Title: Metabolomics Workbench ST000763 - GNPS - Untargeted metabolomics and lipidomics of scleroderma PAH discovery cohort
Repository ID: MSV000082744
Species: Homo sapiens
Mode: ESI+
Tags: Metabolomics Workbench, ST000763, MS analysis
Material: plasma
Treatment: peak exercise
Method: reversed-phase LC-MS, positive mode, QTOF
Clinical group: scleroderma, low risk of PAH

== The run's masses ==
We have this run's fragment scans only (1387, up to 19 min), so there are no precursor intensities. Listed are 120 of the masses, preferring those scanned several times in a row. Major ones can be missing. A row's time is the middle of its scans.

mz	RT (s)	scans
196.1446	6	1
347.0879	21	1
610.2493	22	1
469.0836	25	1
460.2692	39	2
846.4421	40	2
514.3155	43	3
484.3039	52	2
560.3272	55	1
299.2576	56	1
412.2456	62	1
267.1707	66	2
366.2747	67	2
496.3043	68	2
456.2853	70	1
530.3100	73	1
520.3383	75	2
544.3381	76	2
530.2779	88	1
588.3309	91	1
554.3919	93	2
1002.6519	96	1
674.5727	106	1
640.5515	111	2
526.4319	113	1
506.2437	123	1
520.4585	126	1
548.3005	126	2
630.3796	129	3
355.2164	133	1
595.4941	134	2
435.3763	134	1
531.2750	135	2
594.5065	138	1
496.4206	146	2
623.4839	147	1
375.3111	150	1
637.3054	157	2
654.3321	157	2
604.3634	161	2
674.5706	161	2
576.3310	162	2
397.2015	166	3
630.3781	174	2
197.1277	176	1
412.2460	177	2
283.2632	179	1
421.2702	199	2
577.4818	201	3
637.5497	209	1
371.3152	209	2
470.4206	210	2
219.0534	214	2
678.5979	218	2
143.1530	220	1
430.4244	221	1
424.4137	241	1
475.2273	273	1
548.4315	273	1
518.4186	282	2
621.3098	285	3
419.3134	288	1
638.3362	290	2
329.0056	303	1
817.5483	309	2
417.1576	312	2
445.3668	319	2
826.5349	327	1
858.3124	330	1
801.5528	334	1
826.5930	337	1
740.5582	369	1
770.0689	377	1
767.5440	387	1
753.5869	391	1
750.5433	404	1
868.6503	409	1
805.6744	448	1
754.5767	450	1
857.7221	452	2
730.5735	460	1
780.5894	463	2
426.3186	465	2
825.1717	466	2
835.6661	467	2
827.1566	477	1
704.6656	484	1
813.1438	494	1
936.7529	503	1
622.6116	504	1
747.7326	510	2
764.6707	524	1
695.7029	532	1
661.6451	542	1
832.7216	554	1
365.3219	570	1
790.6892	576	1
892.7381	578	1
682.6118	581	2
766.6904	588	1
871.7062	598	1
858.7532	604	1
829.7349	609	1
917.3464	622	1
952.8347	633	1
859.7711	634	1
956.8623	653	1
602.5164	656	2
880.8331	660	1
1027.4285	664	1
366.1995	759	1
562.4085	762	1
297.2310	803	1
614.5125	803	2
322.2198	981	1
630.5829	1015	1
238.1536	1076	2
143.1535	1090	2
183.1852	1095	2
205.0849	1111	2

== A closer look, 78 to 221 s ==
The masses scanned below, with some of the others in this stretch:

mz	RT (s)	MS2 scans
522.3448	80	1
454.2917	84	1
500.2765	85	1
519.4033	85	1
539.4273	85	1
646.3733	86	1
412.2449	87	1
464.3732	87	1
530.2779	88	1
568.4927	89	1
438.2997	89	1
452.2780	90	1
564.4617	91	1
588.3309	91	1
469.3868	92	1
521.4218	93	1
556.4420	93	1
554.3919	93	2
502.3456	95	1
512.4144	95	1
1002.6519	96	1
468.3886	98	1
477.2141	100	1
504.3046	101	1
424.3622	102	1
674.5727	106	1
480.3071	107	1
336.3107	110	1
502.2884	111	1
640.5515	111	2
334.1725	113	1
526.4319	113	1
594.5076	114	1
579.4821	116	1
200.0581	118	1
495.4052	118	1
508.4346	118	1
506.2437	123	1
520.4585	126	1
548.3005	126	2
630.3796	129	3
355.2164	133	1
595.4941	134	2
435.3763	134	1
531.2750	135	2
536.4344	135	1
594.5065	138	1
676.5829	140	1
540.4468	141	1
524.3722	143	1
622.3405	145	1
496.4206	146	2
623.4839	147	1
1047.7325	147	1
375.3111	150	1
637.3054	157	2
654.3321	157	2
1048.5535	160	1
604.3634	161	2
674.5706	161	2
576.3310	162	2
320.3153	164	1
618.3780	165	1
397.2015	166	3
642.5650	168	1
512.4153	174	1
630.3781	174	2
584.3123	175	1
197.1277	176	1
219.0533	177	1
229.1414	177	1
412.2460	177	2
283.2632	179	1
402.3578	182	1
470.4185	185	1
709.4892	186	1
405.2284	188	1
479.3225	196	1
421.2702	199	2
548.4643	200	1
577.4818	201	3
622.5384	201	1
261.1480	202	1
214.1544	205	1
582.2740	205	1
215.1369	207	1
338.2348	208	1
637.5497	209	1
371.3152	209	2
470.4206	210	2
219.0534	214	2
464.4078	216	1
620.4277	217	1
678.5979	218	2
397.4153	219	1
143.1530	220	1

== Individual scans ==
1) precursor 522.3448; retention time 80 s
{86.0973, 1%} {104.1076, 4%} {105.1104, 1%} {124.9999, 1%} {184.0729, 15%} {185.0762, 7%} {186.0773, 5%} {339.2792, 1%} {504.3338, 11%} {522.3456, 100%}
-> Mass differences fit H2O to 504.3338. Fragments with one fitting formula: 104.1076 C5H14NO+. Possible markers: 104.1076 (choline).

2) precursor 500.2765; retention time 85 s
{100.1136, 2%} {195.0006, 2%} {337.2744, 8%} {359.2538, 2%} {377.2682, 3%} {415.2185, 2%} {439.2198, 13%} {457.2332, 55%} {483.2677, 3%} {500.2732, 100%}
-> Likely the lipid LPE 18:2 (C23H44NO7P, [M+Na]+). A better scan would help confirm this.
Annotated peaks: m/z 500.2732 C23H44NNaO7P+ precursor | m/z 457.2332 C21H39NaO7P+ (C2H5N lost) | m/z 439.2198 C21H37NaO6P+ (C2H7NO lost) | m/z 377.2682 C21H38NaO4+ (C2H6NO3P lost) | m/z 337.2744 C21H37O3+ (C2H7NNaO4P lost)

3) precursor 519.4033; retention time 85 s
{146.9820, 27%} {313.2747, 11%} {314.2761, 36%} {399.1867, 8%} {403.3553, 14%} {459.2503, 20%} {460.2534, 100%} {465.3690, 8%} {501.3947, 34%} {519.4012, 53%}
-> Ion formula probably C32H55O5+. This ion alone may not settle the call.

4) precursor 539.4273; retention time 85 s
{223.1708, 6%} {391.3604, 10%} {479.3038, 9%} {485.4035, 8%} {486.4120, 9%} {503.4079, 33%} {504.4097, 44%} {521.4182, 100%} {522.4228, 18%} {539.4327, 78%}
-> Ion formula probably C32H59O6+. A better scan would help confirm this.
Candidates for C32H58O6 [M+H]+, with the chance of each: 13,20-dioxodotriacontanedioic acid, O=C(O)CCCCCCCCCCCC(=O)CCCCCCC(=O)CCCCCCCCCCCC(=O)O (12%) | none of these (88%)
Annotated peaks: m/z 539.4327 C32H59O6+ precursor | m/z 521.4182 C32H57O5+ (H2O lost) | m/z 503.4079 C32H55O4+ (2 H2O lost) | m/z 223.1708 C14H23O2+

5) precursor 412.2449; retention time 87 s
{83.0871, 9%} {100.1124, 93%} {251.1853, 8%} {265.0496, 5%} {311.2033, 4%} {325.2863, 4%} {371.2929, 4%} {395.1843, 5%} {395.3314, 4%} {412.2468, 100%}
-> Fragments with one fitting formula: 100.1124 C6H14N+. Tentative formulas, best first: C18H39NO7P+ 0.24.

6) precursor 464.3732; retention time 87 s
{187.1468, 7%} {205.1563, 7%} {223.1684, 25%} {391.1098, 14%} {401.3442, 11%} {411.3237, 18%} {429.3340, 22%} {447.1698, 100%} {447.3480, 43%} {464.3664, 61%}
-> Mass differences fit NH3 to 447.3480.

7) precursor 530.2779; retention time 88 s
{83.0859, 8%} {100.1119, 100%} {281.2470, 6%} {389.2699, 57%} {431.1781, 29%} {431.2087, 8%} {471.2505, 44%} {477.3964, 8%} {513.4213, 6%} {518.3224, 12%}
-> Fragments with one fitting formula: 100.1119 C6H14N+, 83.0859 C6H11+.

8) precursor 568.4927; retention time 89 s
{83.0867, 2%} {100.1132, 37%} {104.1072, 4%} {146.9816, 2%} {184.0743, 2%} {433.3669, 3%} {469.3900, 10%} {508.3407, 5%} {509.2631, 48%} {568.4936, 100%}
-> Fragments with one fitting formula: 104.1072 C5H14NO+, 100.1132 C6H14N+, 83.0867 C6H11+.

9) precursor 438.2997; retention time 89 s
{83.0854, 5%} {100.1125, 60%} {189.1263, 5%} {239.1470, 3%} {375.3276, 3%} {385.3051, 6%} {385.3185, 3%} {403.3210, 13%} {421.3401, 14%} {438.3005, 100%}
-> Ion formula probably C26H41NNaO3+. This ion alone may not settle the call.
Annotated peaks: m/z 438.3005 C26H41NNaO3+ precursor | m/z 100.1125 C6H14N+ | m/z 83.0854 C6H11+

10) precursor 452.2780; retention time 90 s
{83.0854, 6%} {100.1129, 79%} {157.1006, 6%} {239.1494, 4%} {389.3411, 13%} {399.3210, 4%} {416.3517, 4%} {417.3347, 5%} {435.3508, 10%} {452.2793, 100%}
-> Fragments with one fitting formula: 100.1129 C6H14N+, 83.0854 C6H11+.

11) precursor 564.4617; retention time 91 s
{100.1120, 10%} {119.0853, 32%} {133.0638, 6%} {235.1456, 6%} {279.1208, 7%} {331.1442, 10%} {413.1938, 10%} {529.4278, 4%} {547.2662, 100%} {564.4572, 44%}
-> Fragments with one fitting formula: 119.0853 C9H11+, 100.1120 C6H14N+.

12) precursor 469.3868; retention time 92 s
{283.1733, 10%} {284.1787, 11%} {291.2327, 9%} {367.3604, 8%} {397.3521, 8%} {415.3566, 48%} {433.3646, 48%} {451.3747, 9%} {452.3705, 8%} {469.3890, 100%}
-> Ion formula probably C28H53O5+. A better scan would help confirm this.

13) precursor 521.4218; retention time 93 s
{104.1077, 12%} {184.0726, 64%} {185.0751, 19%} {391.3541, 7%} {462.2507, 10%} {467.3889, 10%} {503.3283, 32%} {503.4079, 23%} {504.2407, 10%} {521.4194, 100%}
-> Mass differences fit 3 H2O to 467.3889. Fragments with one fitting formula: 104.1077 C5H14NO+. Possible markers: 104.1077 (choline).

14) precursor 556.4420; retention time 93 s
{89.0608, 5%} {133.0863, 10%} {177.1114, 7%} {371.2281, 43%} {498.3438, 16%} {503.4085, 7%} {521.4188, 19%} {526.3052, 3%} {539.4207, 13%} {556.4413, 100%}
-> [M+NH4]+ of C28H58O9; a weak lead is Octaethylene glycol monododecyl ether, CCCCCCCCCCCCOCCOCCOCCOCCOCCOCCOCCOCCO or something close to it. Likely class: Organooxygen compounds.
Annotated peaks: m/z 556.4413 C28H62NO9+ precursor | m/z 371.2281 C16H35O9+ (C12H27N lost) | m/z 177.1114 C8H17O4+ | m/z 133.0863 C6H13O3+ | m/z 89.0608 C4H9O2+

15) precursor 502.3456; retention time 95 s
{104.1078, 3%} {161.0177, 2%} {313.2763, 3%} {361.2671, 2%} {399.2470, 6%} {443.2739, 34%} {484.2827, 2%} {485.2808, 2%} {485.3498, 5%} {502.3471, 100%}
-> Mass differences fit C3H9N to 443.2739. Fragments with one fitting formula: 104.1078 C5H14NO+.

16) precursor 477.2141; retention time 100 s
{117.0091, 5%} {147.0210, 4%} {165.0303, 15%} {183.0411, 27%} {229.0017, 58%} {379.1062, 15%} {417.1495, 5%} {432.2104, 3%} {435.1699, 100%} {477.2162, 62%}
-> Ion formula probably C22H39O7P2+. Likely class: Benzene and substituted derivatives.
Annotated peaks: m/z 477.2162 C22H39O7P2+ precursor | m/z 435.1699 C19H33O7P2+ (C3H6 lost) | m/z 379.1062 C15H25O7P2+ (C7H14 lost) | m/z 229.0017 C5H11O6P2+ | m/z 165.0303 C5H10O4P+ | m/z 147.0210 C5H8O3P+

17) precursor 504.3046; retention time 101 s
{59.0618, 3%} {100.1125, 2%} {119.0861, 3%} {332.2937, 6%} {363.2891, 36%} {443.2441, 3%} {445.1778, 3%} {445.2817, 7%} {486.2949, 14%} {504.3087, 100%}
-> Likely the lipid LPE 20:3 (C25H46NO7P, [M+H]+).
Annotated peaks: m/z 504.3087 C25H47NO7P+ precursor | m/z 486.2949 C25H45NO6P+ (H2O lost) | m/z 363.2891 C23H39O3+ (C2H8NO4P lost) | m/z 332.2937 C22H38NO+ (C3H9O6P lost) | m/z 119.0861 C9H11+ | m/z 100.1125 C6H14N+

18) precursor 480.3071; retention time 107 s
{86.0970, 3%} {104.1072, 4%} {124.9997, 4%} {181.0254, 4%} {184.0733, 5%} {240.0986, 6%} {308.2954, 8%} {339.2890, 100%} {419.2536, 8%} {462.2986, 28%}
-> The ion is C23H47NO7P+. Likely class: Glycerophospholipids.
Annotated peaks: m/z 462.2986 C23H45NO6P+ (H2O lost) | m/z 419.2536 C21H40O6P+ (C2H7NO lost) | m/z 339.2890 C21H39O3+ (C2H8NO4P lost) | m/z 308.2954 C20H38NO+ (C3H9O6P lost) | m/z 240.0986 C8H19NO5P+ | m/z 184.0733 C5H15NO4P+ | m/z 124.9997 C2H6O4P+ | m/z 104.1072 C5H14NO+

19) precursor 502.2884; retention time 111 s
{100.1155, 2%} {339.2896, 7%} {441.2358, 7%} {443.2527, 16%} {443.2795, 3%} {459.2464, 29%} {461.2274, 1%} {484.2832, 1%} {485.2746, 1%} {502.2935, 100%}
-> Likely the lipid LPE 18:1 (C23H46NO7P, [M+Na]+).
Annotated peaks: m/z 502.2935 C23H46NNaO7P+ precursor | m/z 484.2832 C23H44NNaO6P+ (H2O lost) | m/z 459.2464 C21H41NaO7P+ (C2H5N lost) | m/z 443.2527 C21H41NaO6P+ (C2H5NO lost) | m/z 441.2358 C21H39NaO6P+ (C2H7NO lost)

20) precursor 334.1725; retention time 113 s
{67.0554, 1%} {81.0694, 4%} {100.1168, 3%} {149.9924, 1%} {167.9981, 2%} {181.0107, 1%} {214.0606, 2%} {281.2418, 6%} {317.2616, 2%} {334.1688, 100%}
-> Fragments with one fitting formula: 81.0694 C6H9+, 67.0554 C5H7+.

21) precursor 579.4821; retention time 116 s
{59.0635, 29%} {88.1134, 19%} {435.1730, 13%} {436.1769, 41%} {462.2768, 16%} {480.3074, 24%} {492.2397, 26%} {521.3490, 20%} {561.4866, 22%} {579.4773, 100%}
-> No annotation.

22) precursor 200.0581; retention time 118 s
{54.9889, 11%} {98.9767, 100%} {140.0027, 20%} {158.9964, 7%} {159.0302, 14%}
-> Probably not a sample metabolite as such: calcium adduct ion, CaC7H14NO3+.

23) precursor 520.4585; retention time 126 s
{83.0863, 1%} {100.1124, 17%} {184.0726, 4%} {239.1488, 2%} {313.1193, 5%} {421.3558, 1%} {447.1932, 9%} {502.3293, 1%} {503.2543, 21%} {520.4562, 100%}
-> Fragments with one fitting formula: 100.1124 C6H14N+, 83.0863 C6H11+.

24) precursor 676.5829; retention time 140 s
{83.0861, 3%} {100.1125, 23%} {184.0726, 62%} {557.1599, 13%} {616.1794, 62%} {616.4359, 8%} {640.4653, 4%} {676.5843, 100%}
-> Fragments with one fitting formula: 100.1125 C6H14N+, 83.0861 C6H11+.

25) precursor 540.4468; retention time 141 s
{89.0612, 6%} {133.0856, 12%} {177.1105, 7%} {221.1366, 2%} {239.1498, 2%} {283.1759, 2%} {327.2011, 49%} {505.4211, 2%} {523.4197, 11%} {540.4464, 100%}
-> C28H62NO8+; most likely C28H58O8 as [M+NH4]+. No structure assigned.
Candidates for C28H58O8 [M+NH4]+, with the chance of each: CCCCCCCCCCCCCCOCCOCCOCCOCCOCCOCCOCCO (26%) | CCCCCCCCCCCCC(C)OCCOCCOCCOCCOCCOCCOCCO (in silico) (6%) | none of these (68%)
Annotated peaks: m/z 540.4464 C28H62NO8+ precursor | m/z 523.4197 C28H59O8+ (NH3 lost) | m/z 327.2011 C14H31O8+ | m/z 283.1759 C12H27O7+

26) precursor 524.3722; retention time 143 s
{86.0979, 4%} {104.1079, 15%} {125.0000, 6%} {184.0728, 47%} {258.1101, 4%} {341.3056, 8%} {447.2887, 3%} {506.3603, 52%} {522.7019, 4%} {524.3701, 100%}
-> LPC 18:0, C26H54NO7P, [M+H]+; lysophosphatidylcholine by its class-specific fragments.
Annotated peaks: m/z 524.3701 C26H55NO7P+ precursor | m/z 506.3603 C26H53NO6P+ (H2O lost) | m/z 447.2887 C23H44O6P+ | m/z 341.3056 C21H41O3+ (C5H14NO4P lost) | m/z 258.1101 C8H21NO6P+ | m/z 184.0728 C5H15NO4P+ | m/z 125.0000 C2H6O4P+ | m/z 104.1079 C5H14NO+

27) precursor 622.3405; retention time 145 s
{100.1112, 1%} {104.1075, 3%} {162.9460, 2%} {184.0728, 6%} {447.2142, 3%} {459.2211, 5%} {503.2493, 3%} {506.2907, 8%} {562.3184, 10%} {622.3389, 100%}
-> Mass differences fit C2H4O2 to 562.3184. Fragments with one fitting formula: 104.1075 C5H14NO+, 100.1112 C6H14N+. Possible markers: 104.1075 (choline).

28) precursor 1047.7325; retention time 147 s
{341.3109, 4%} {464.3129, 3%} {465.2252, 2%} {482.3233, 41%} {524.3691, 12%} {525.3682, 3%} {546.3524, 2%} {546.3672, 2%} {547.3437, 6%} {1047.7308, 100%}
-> Comes out with scan 26, and the two masses fit one molecule, C26H54NO7P, as [M+H]+ there and [2M+H]+ here. So this ion is probably C52H109N2O14P2+.
Annotated peaks: m/z 1047.7308 C52H109N2O14P2+ precursor | m/z 482.3233 C23H49NO7P+ | m/z 464.3129 C23H47NO6P+

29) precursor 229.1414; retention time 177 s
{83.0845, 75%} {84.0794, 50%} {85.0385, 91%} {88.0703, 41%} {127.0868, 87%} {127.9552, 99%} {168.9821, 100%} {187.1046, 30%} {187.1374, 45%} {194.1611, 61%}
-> Mass differences fit C6H10O4 to 83.0845. Fragments with one fitting formula: 83.0845 C6H11+.

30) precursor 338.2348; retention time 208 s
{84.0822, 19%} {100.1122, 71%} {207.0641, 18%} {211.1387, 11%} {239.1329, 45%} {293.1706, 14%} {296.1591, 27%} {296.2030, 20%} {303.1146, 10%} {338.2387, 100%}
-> Fragments with one fitting formula: 100.1122 C6H14N+.

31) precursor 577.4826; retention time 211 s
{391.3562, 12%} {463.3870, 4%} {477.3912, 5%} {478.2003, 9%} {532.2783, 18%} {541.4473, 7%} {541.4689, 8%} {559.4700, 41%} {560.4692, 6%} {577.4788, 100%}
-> C36H65O5+; most likely C36H64O5 as [M+H]+. No structure assigned.
Annotated peaks: m/z 577.4788 C36H65O5+ precursor | m/z 559.4700 C36H63O4+ (H2O lost) | m/z 477.3912 C30H53O4+ (C6H12O lost) | m/z 391.3562 C26H47O2+ (C10H18O3 lost)

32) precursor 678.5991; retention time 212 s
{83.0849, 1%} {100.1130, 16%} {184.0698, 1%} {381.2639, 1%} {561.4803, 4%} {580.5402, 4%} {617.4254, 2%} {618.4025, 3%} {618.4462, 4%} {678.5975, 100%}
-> Fragments with one fitting formula: 100.1130 C6H14N+, 83.0849 C6H11+.

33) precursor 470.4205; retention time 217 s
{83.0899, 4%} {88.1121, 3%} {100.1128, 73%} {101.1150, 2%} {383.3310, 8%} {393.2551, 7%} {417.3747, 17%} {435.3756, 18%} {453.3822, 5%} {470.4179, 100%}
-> The ion is C28H56NO4+. A better scan would help confirm this.
Annotated peaks: m/z 470.4179 C28H56NO4+ precursor | m/z 417.3747 C28H49O2+ (2 H2O + NH3 lost)

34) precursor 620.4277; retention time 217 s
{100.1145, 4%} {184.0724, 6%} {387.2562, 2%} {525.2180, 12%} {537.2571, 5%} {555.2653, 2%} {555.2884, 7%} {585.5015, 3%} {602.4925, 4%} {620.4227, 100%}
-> Level 3: PC 24:1 | C32H62NO8P | [M+H]+.
Annotated peaks: m/z 620.4227 C32H63NO8P+ precursor | m/z 184.0724 C5H15NO4P+

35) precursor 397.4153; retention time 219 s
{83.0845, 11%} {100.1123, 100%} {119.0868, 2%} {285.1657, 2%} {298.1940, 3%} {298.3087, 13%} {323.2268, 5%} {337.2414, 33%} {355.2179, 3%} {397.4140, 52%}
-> The ion is C25H53N2O+.
Candidates for C25H52N2O [M+H]+, with the chance of each: CCCCCCCCCCCCCCCCCCC(=O)NCCCCCCN (in silico) (14%) | none of these (86%)
Annotated peaks: m/z 397.4140 C25H53N2O+ precursor | m/z 298.3087 C19H40NO+ (C6H13N lost) | m/z 100.1123 C6H14N+ | m/z 83.0845 C6H11+

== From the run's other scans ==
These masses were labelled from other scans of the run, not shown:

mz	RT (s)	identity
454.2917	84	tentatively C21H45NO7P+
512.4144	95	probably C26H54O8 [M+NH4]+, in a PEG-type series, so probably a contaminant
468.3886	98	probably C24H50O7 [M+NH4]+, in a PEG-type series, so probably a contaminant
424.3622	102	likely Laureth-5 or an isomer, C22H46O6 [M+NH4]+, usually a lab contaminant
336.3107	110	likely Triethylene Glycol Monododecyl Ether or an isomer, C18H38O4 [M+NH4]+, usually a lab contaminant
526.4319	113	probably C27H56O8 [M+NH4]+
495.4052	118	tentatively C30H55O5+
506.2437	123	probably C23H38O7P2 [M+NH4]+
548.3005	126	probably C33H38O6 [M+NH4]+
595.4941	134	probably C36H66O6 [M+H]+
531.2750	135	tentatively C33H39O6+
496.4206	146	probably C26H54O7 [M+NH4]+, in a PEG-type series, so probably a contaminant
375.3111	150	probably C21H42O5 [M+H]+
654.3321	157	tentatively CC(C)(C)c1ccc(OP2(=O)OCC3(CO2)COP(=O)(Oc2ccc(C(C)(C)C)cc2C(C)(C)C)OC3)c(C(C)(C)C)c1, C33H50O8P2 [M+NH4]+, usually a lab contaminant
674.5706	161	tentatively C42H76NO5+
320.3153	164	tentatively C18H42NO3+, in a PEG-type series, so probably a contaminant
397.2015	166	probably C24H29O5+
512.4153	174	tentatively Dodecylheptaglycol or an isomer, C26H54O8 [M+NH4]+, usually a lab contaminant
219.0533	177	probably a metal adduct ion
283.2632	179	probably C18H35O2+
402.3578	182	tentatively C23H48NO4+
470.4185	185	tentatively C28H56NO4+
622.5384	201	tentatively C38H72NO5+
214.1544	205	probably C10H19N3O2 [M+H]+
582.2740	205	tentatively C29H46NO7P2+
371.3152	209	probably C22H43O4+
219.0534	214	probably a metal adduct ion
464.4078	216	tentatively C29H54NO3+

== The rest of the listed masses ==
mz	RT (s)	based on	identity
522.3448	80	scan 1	unknown
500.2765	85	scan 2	likely LPE 18:2, C23H44NO7P [M+Na]+
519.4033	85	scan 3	tentatively C32H55O5+
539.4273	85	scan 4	tentatively C32H59O6+
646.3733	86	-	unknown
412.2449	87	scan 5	unknown
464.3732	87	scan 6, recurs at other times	unknown (perhaps background, or a peak's tail)
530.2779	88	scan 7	unknown
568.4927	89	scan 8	unknown
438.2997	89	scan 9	tentatively C26H41NNaO3+
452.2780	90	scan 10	unknown
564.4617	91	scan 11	unknown
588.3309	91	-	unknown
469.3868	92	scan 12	tentatively C28H53O5+
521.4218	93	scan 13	unknown
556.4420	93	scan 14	tentatively Octaethylene glycol monododecyl ether or an isomer, C28H58O9 [M+NH4]+, usually a lab contaminant
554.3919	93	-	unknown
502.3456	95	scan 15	unknown
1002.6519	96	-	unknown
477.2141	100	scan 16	tentatively C22H39O7P2+
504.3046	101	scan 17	likely LPE 20:3, C25H46NO7P [M+H]+
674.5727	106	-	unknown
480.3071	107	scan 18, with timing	probably [M+H]+ of the molecule that gives 502.2884 (likely LPE 18:1)
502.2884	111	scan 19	likely LPE 18:1, C23H46NO7P [M+Na]+
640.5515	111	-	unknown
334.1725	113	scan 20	unknown
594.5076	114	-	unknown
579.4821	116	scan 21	unknown
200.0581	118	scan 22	probably a calcium adduct ion
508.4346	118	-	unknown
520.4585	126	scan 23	unknown
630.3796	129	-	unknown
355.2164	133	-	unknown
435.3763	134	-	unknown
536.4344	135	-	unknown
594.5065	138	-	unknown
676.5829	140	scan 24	unknown
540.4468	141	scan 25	probably C28H58O8 [M+NH4]+, in a PEG-type series, so probably a contaminant
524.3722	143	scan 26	LPC 18:0, C26H54NO7P [M+H]+
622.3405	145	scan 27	unknown
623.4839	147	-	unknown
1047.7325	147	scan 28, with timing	probably [2M+H]+ of the molecule that gives 524.3722 (LPC 18:0)
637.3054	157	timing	probably [M+H]+ of the molecule that gives 654.3321 (C33H50O8P2), usually a lab contaminant
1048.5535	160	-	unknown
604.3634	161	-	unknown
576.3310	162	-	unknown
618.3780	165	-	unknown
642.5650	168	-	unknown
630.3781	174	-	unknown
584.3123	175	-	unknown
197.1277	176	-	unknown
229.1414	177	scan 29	unknown
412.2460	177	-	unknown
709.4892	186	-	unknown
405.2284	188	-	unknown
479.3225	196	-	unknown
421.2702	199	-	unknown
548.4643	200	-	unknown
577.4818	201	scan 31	probably C36H64O5 [M+H]+
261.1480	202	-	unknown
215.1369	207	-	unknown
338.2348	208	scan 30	unknown
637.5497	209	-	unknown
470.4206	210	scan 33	probably C28H56NO4+
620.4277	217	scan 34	PC 24:1, C32H62NO8P [M+H]+
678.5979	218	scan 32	unknown
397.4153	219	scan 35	C25H53N2O+
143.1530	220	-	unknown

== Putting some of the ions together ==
- At 111 s, 2 masses probably come from one molecule, likely LPE 18:1 (C23H46NO7P): 502.2884 [M+Na]+ and 480.3071 [M+H]+.
- At 143 s, 2 masses probably come from one molecule, LPC 18:0 (C26H54NO7P): 524.3722 [M+H]+ and 1047.7325 [2M+H]+.
- At 157 s, 2 masses probably come from one molecule, tentatively CC(C)(C)c1ccc(OP2(=O)OCC3(CO2)COP(=O)(Oc2ccc(C(C)(C)C)cc2C(C)(C)C)OC3)c(C(C)(C)C)c1 (C33H50O8P2), usually a lab contaminant: 654.3321 [M+NH4]+ and 637.3054 [M+H]+.